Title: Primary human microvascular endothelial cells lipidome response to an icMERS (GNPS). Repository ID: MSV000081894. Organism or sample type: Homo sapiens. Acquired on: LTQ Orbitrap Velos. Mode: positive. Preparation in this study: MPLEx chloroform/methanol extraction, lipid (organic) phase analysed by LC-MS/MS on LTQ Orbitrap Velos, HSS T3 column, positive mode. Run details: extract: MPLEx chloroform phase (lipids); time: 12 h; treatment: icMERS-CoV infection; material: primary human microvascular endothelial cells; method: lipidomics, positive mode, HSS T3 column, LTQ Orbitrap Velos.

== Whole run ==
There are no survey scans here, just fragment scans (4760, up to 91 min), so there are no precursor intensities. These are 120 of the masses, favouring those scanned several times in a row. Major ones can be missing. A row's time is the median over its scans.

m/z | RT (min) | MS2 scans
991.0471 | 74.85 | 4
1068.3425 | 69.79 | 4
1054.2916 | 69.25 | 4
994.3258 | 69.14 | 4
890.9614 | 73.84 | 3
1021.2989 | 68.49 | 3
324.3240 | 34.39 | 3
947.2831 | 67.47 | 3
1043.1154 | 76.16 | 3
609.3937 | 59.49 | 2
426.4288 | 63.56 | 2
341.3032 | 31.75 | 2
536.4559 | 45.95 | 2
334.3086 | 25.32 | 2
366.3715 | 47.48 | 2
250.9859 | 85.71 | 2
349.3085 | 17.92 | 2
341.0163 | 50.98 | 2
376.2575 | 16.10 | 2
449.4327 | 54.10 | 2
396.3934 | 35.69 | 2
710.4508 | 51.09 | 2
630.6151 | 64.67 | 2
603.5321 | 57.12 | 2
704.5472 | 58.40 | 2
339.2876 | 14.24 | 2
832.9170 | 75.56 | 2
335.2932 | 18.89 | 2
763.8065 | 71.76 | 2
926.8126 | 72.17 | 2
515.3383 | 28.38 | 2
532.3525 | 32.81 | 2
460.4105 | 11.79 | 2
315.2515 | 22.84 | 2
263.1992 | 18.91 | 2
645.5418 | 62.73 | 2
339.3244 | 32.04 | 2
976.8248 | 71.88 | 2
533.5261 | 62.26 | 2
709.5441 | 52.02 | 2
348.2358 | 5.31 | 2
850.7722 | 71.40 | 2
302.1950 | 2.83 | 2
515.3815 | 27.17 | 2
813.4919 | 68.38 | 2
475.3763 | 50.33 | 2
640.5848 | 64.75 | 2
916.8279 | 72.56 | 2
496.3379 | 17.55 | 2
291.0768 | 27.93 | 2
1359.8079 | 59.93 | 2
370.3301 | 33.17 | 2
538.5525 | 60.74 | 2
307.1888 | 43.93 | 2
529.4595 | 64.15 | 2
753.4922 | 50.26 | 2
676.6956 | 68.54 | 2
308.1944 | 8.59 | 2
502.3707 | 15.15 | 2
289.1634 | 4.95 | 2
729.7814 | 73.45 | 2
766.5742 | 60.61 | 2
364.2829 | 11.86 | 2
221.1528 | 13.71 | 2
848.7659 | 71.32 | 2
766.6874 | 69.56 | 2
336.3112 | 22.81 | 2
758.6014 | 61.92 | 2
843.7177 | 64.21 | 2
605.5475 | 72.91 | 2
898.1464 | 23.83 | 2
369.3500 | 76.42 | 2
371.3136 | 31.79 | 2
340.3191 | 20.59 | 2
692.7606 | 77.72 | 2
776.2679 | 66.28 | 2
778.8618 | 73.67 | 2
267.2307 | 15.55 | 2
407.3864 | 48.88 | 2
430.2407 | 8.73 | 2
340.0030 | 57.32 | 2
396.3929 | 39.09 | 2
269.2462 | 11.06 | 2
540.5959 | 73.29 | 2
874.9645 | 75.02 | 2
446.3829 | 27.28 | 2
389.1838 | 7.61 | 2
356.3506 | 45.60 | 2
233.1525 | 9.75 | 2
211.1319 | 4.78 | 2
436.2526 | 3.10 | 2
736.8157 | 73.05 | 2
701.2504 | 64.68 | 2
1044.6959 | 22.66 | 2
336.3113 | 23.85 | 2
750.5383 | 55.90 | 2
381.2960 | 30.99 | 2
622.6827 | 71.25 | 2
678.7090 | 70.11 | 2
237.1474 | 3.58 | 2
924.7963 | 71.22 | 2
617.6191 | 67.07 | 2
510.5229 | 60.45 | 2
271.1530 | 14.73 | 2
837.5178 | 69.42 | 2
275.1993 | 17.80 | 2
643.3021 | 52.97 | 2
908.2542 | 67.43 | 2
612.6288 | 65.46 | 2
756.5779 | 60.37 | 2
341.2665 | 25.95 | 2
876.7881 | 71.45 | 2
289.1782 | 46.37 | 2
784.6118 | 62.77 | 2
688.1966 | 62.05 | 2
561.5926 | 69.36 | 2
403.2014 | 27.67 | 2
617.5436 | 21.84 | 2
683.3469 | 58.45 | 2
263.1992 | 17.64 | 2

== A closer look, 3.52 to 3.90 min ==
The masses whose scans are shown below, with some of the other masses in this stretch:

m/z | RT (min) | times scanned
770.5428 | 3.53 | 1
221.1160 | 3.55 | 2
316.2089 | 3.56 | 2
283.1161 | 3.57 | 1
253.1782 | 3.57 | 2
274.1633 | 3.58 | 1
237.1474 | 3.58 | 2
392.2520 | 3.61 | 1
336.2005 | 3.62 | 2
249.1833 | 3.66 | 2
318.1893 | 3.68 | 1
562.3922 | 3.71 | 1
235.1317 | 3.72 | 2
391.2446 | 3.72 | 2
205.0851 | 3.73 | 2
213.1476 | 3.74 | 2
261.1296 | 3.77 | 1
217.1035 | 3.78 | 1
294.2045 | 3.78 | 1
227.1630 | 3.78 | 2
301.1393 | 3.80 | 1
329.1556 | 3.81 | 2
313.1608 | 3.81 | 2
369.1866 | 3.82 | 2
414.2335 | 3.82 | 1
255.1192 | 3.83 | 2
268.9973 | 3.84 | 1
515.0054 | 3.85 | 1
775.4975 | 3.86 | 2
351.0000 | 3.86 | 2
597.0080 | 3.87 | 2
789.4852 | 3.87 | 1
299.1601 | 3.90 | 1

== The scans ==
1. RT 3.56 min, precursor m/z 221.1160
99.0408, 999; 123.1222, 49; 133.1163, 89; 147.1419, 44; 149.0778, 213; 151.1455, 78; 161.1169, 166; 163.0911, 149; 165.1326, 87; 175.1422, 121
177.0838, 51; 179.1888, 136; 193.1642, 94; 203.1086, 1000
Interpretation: Best ion formula, uncertain: C13H17O3+. Some main peaks are unassigned, so the spectrum may be mixed.

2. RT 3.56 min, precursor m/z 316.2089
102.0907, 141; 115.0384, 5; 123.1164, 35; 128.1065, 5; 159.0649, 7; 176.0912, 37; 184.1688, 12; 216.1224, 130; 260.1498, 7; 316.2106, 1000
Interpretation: Tentatively COC(=O)CCC(=O)OCCN1C(C)(C)CC(O)CC1(C)C or a related isomer (C16H29NO5, [M+H]+). (p = 0.52).
Candidates for C16H29NO5 [M+H]+, with the chance of each: COC(=O)CCC(=O)OCCN1C(C)(C)CC(O)CC1(C)C (0.37) | C=C(CC(=O)OC)OOCCN1C(C)(C)CC(O)CC1(C)C (0.07) | COC(=O)CCC(=O)OCCN1C(C)(C)CCC(O)C1(C)C (0.05) | other (0.51)
Annotated peaks: 102.0907: C5H12NO+ | 123.1164: C9H15+ | 159.0649: C7H11O4+ | 176.0912: C7H14NO4+ | 184.1688: C11H22NO+ | 216.1224: C10H18NO4+ | 316.2106: precursor

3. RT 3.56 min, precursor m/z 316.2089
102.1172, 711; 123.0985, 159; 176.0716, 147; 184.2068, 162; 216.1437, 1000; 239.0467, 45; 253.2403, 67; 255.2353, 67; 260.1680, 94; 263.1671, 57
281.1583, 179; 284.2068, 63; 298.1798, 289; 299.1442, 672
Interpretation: Composition C16H30NO5+; not identified further. A better scan would help confirm this. Some main peaks are unassigned, so the spectrum may be mixed.

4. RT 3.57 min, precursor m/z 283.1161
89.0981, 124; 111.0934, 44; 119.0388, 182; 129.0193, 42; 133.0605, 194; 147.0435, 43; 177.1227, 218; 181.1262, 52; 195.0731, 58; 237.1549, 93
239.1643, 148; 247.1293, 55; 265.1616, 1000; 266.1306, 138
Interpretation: Composition C14H19O6+; not identified further. A better scan would help confirm this. Some main peaks are unassigned, so the spectrum may be mixed.

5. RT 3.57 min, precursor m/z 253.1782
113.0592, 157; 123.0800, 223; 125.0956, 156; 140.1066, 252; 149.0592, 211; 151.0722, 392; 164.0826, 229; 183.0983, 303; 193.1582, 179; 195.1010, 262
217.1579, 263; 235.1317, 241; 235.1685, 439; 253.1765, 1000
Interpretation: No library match. No confident formula. Mass differences fit H2O to 235.1685, 2 H2O to 217.1579, C2H4O2 to 193.1582.

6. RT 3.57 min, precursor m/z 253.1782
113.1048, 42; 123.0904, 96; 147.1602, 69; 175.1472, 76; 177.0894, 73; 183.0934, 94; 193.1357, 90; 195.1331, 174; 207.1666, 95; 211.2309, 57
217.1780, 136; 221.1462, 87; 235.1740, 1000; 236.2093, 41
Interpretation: Composition C15H25O3+; not identified further. A better scan would help confirm this. Some main peaks are unassigned, so the spectrum may be mixed.

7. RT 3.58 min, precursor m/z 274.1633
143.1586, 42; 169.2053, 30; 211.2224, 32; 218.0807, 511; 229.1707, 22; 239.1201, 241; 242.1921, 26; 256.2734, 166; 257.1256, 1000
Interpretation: Best ion formula, uncertain: C13H24NO5+. A better scan would help confirm this.

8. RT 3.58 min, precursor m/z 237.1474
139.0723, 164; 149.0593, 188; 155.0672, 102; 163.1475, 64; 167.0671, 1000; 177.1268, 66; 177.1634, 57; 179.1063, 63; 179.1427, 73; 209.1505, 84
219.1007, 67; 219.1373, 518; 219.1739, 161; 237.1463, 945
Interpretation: C14H21O3+; most likely C14H20O3 as [M+H]+. No structure assigned.

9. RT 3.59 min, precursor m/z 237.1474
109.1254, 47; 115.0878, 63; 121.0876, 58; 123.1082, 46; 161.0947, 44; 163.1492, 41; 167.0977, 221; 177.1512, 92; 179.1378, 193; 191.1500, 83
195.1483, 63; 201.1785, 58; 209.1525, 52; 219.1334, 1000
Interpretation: Best ion formula, uncertain: C14H21O3+.

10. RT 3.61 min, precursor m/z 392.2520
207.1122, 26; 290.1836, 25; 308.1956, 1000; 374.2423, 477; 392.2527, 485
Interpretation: Best ion formula, uncertain: C21H34N3O4+. (p = 0.90). Likely class: Benzene and substituted derivatives. A better scan would help confirm this.
Annotated peaks: 308.1956: C16H26N3O3+ loss of C5H8O | 374.2423: C21H32N3O3+ loss of H2O | 392.2527: precursor

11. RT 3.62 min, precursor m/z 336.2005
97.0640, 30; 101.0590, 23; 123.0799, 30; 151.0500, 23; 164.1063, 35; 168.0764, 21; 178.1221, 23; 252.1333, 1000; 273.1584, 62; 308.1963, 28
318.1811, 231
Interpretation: Best ion formula, uncertain: C15H30NO7+. The call may need more than this one scan. (p = 0.71).
Annotated peaks: 252.1333: C14H20O4+•

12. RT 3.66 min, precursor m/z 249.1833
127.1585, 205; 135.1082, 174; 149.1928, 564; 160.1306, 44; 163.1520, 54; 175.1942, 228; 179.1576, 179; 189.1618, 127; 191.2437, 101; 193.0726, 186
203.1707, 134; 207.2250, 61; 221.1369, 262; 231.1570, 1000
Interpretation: Composition C16H25O2+; not identified further. A better scan would help confirm this. Some main peaks are unassigned, so the spectrum may be mixed.

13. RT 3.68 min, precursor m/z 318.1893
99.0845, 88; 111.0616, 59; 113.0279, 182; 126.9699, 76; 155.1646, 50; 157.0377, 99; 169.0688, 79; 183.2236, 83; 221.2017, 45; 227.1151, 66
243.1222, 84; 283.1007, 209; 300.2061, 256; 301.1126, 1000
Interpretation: Best ion formula, uncertain: C15H28NO6+. A better scan would help confirm this. Some main peaks are unassigned, so the spectrum may be mixed.

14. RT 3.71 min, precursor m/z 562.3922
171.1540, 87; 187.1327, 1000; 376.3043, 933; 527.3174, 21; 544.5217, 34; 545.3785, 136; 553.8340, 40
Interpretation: Best ion formula, uncertain: C29H56NO9+. (p = 0.51).
Candidates for C29H52O9 [M+NH4]+, with the chance of each: CCC(=O)OCC(O)CCCCCCCCOC(=O)CCCCCCCC(COC(=O)CC)OC(=O)CC (0.12) | other (0.88)
Annotated peaks: 187.1327: C10H19O3+ | 376.3043: C20H42NO5+

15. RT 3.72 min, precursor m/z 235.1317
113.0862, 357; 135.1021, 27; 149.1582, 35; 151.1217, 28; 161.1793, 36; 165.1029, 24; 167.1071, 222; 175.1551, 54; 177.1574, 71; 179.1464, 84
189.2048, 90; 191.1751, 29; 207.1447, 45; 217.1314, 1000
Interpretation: Composition C14H19O3+; not identified further. A better scan would help confirm this. Some main peaks are unassigned, so the spectrum may be mixed.

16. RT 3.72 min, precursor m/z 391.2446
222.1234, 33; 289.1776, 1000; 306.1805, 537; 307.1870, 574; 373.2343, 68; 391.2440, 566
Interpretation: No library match. Formula candidates: C21H36NaO5+, score 0.18.

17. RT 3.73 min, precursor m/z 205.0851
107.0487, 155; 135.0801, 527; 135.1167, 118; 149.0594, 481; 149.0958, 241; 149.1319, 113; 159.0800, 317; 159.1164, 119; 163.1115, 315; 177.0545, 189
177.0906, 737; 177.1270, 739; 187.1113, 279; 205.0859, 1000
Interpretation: Best ion formula, uncertain: C12H13O3+. (p = 0.71).
Annotated peaks: 107.0487: C7H7O+ loss of C5H6O2 | 135.0801: C9H11O+ loss of C3H2O2 | 149.0594: C9H9O2+ loss of C3H4O | 149.0958: C10H13O+ loss of C2O2 | 159.0800: C11H11O+ loss of CH2O2 | 177.0545: C10H9O3+ loss of C2H4 | 177.0906: C11H13O2+ loss of CO | 205.0859: precursor

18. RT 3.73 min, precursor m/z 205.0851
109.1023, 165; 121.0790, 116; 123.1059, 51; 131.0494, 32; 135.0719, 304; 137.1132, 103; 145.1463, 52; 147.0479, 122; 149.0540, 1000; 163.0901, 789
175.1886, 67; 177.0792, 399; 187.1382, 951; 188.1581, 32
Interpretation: Best ion formula, uncertain: C12H13O3+. A better scan would help confirm this. Some main peaks are unassigned, so the spectrum may be mixed.

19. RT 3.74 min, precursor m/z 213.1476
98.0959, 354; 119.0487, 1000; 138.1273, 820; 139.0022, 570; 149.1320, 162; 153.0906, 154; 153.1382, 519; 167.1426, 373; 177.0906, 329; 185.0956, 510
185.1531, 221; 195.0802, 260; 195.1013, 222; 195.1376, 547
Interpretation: C12H21O3+; most likely C12H20O3 as [M+H]+. No structure assigned.

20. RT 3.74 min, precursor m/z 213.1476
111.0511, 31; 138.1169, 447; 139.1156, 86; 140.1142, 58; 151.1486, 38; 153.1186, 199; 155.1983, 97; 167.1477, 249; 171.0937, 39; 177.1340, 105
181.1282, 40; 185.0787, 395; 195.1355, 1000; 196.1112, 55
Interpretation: Best ion formula, uncertain: C12H21O3+. Some main peaks are unassigned, so the spectrum may be mixed.

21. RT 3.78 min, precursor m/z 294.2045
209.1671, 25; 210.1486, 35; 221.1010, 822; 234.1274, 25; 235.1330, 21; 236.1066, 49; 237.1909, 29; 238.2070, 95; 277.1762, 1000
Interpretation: Best ion formula, uncertain: C17H28NO3+. A better scan would help confirm this.

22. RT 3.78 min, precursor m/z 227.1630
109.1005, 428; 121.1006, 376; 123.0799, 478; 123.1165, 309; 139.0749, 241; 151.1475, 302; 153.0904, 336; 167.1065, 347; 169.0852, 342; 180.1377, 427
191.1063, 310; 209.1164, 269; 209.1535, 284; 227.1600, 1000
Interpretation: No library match. No confident formula. Mass differences fit H2O to 209.1535. Small ions: 151.1475 C11H19+, 123.1165 C9H15+, 121.1006 C9H13+, 109.1005 C8H13+.

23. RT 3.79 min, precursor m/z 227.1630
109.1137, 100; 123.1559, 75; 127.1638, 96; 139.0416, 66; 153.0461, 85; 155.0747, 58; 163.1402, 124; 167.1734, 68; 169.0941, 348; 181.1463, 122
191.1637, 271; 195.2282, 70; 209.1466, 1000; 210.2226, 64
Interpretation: Best ion formula, uncertain: C13H23O3+. Some main peaks are unassigned, so the spectrum may be mixed.

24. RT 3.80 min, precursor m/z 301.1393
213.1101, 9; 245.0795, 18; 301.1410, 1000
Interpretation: Best ion formula, uncertain: C16H22NaO4+. A better scan would help confirm this.

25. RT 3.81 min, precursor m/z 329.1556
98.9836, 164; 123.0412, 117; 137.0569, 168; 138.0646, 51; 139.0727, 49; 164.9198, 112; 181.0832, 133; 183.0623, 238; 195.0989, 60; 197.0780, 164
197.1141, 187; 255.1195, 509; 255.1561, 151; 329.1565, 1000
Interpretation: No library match. Formula candidates: C14H26NaO7+, score 0.10. Mass differences fit C2H2O3 to 255.1561, C5H8O4 to 197.1141.

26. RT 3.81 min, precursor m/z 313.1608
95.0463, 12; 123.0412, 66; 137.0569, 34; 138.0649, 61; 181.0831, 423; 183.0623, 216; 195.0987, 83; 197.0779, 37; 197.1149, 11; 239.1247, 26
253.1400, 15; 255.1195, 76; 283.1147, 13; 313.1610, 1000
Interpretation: C14H26NaO6+; most likely C14H26O6 as [M+Na]+. No structure assigned. (p = 0.86).
Annotated peaks: 123.0412: C5H8NaO2+ | 137.0569: C6H10NaO2+ | 181.0831: C8H14NaO3+ | 183.0623: C7H12NaO4+ | 195.0987: C9H16NaO3+ | 197.0779: C8H14NaO4+ | 239.1247: C11H20NaO4+ loss of C3H6O2 | 255.1195: C11H20NaO5+ loss of C3H6O | 313.1610: precursor

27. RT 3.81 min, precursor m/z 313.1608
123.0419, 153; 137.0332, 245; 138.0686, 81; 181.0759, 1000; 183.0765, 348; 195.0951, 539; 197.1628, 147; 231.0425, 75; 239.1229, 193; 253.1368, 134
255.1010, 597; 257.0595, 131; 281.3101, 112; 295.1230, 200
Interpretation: Best ion formula, uncertain: C14H26NaO6+. A better scan would help confirm this. Some main peaks are unassigned, so the spectrum may be mixed.

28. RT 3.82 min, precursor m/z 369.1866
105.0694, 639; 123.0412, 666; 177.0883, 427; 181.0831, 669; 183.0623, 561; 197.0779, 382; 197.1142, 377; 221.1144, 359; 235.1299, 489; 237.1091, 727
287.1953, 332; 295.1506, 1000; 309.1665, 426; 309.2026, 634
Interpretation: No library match. No confident formula. Mass differences fit C2H4O2 to 309.1665. Small ions: 105.0694 C8H9+.

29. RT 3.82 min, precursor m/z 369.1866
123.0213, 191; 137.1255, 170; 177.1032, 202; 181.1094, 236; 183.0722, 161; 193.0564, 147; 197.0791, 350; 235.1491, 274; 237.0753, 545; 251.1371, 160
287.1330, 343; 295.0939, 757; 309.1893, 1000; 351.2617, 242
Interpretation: Best ion formula, uncertain: C17H30NaO7+. A better scan would help confirm this. Some main peaks are unassigned, so the spectrum may be mixed.

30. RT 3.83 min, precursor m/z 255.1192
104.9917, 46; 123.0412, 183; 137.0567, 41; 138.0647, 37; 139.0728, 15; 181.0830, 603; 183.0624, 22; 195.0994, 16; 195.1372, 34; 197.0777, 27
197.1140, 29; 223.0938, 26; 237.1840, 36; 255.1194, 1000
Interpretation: Best ion formula, uncertain: C11H20NaO5+. (p = 0.65).
Annotated peaks: 123.0412: C5H8NaO2+ | 137.0567: C6H10NaO2+ | 181.0830: C8H14NaO3+ loss of C3H6O2 | 197.0777: C8H14NaO4+ loss of C3H6O | 197.1140: C9H18NaO3+ loss of C2H2O2 | 223.0938: C10H16NaO4+ loss of CH4O | 255.1194: precursor

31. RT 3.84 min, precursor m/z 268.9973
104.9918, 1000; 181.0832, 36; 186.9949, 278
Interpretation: Reads as salt cluster ion (C6H9O6Na4+). A better scan would help confirm this. (p = 0.95)

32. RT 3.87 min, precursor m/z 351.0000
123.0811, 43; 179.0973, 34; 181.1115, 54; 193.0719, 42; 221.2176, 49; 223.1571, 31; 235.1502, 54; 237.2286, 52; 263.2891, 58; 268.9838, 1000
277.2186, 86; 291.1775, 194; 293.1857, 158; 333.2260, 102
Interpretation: Reads as salt cluster ion (C8H12O8Na5+). A better scan would help confirm this. (p = 0.95)

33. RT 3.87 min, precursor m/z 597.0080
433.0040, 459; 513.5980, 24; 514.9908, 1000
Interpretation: Reads as salt cluster ion (C14H21O14Na8+). A better scan would help confirm this. (p = 0.90)

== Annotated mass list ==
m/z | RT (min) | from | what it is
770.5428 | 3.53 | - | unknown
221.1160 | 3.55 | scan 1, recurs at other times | tentatively C13H17O3+ (the spectrum may be mixed) (perhaps background, or a peak's tail)
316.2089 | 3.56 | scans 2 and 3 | tentatively COC(=O)CCC(=O)OCCN1C(C)(C)CC(O)CC1(C)C or an isomer, C16H29NO5 [M+H]+, usually a lab contaminant
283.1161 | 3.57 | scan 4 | probably C14H19O6+ (the spectrum may be mixed)
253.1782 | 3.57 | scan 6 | probably C15H25O3+ (the spectrum may be mixed)
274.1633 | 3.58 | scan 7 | tentatively C13H24NO5+
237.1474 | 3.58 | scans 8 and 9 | probably C14H20O3 [M+H]+
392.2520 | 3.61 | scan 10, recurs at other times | tentatively C21H34N3O4+ (perhaps background, or a peak's tail)
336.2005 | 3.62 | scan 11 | tentatively C15H30NO7+
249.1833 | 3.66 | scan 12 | probably C16H25O2+ (the spectrum may be mixed)
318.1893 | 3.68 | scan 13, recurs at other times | tentatively C15H28NO6+ (the spectrum may be mixed) (perhaps background, or a peak's tail)
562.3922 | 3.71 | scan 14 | tentatively C29H56NO9+
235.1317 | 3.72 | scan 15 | probably C14H19O3+ (the spectrum may be mixed)
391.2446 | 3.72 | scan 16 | unknown
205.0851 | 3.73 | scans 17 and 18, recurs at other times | tentatively C12H13O3+ (perhaps background, or a peak's tail)
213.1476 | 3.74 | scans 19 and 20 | probably C12H20O3 [M+H]+
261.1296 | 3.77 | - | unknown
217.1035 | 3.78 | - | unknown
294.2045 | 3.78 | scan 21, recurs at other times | tentatively C17H28NO3+ (perhaps background, or a peak's tail)
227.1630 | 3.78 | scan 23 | tentatively C13H23O3+ (the spectrum may be mixed)
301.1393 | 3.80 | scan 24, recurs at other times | tentatively C16H22NaO4+ (perhaps background, or a peak's tail)
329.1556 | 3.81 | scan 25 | unknown
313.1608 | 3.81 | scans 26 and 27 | probably C14H26O6 [M+Na]+
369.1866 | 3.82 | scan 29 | tentatively C17H30NaO7+ (the spectrum may be mixed)
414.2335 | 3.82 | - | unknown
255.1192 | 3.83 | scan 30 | tentatively C11H20NaO5+
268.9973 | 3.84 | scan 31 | probably a salt cluster ion
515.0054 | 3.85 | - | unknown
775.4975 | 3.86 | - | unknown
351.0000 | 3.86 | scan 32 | probably a salt cluster ion
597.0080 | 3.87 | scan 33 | probably a salt cluster ion
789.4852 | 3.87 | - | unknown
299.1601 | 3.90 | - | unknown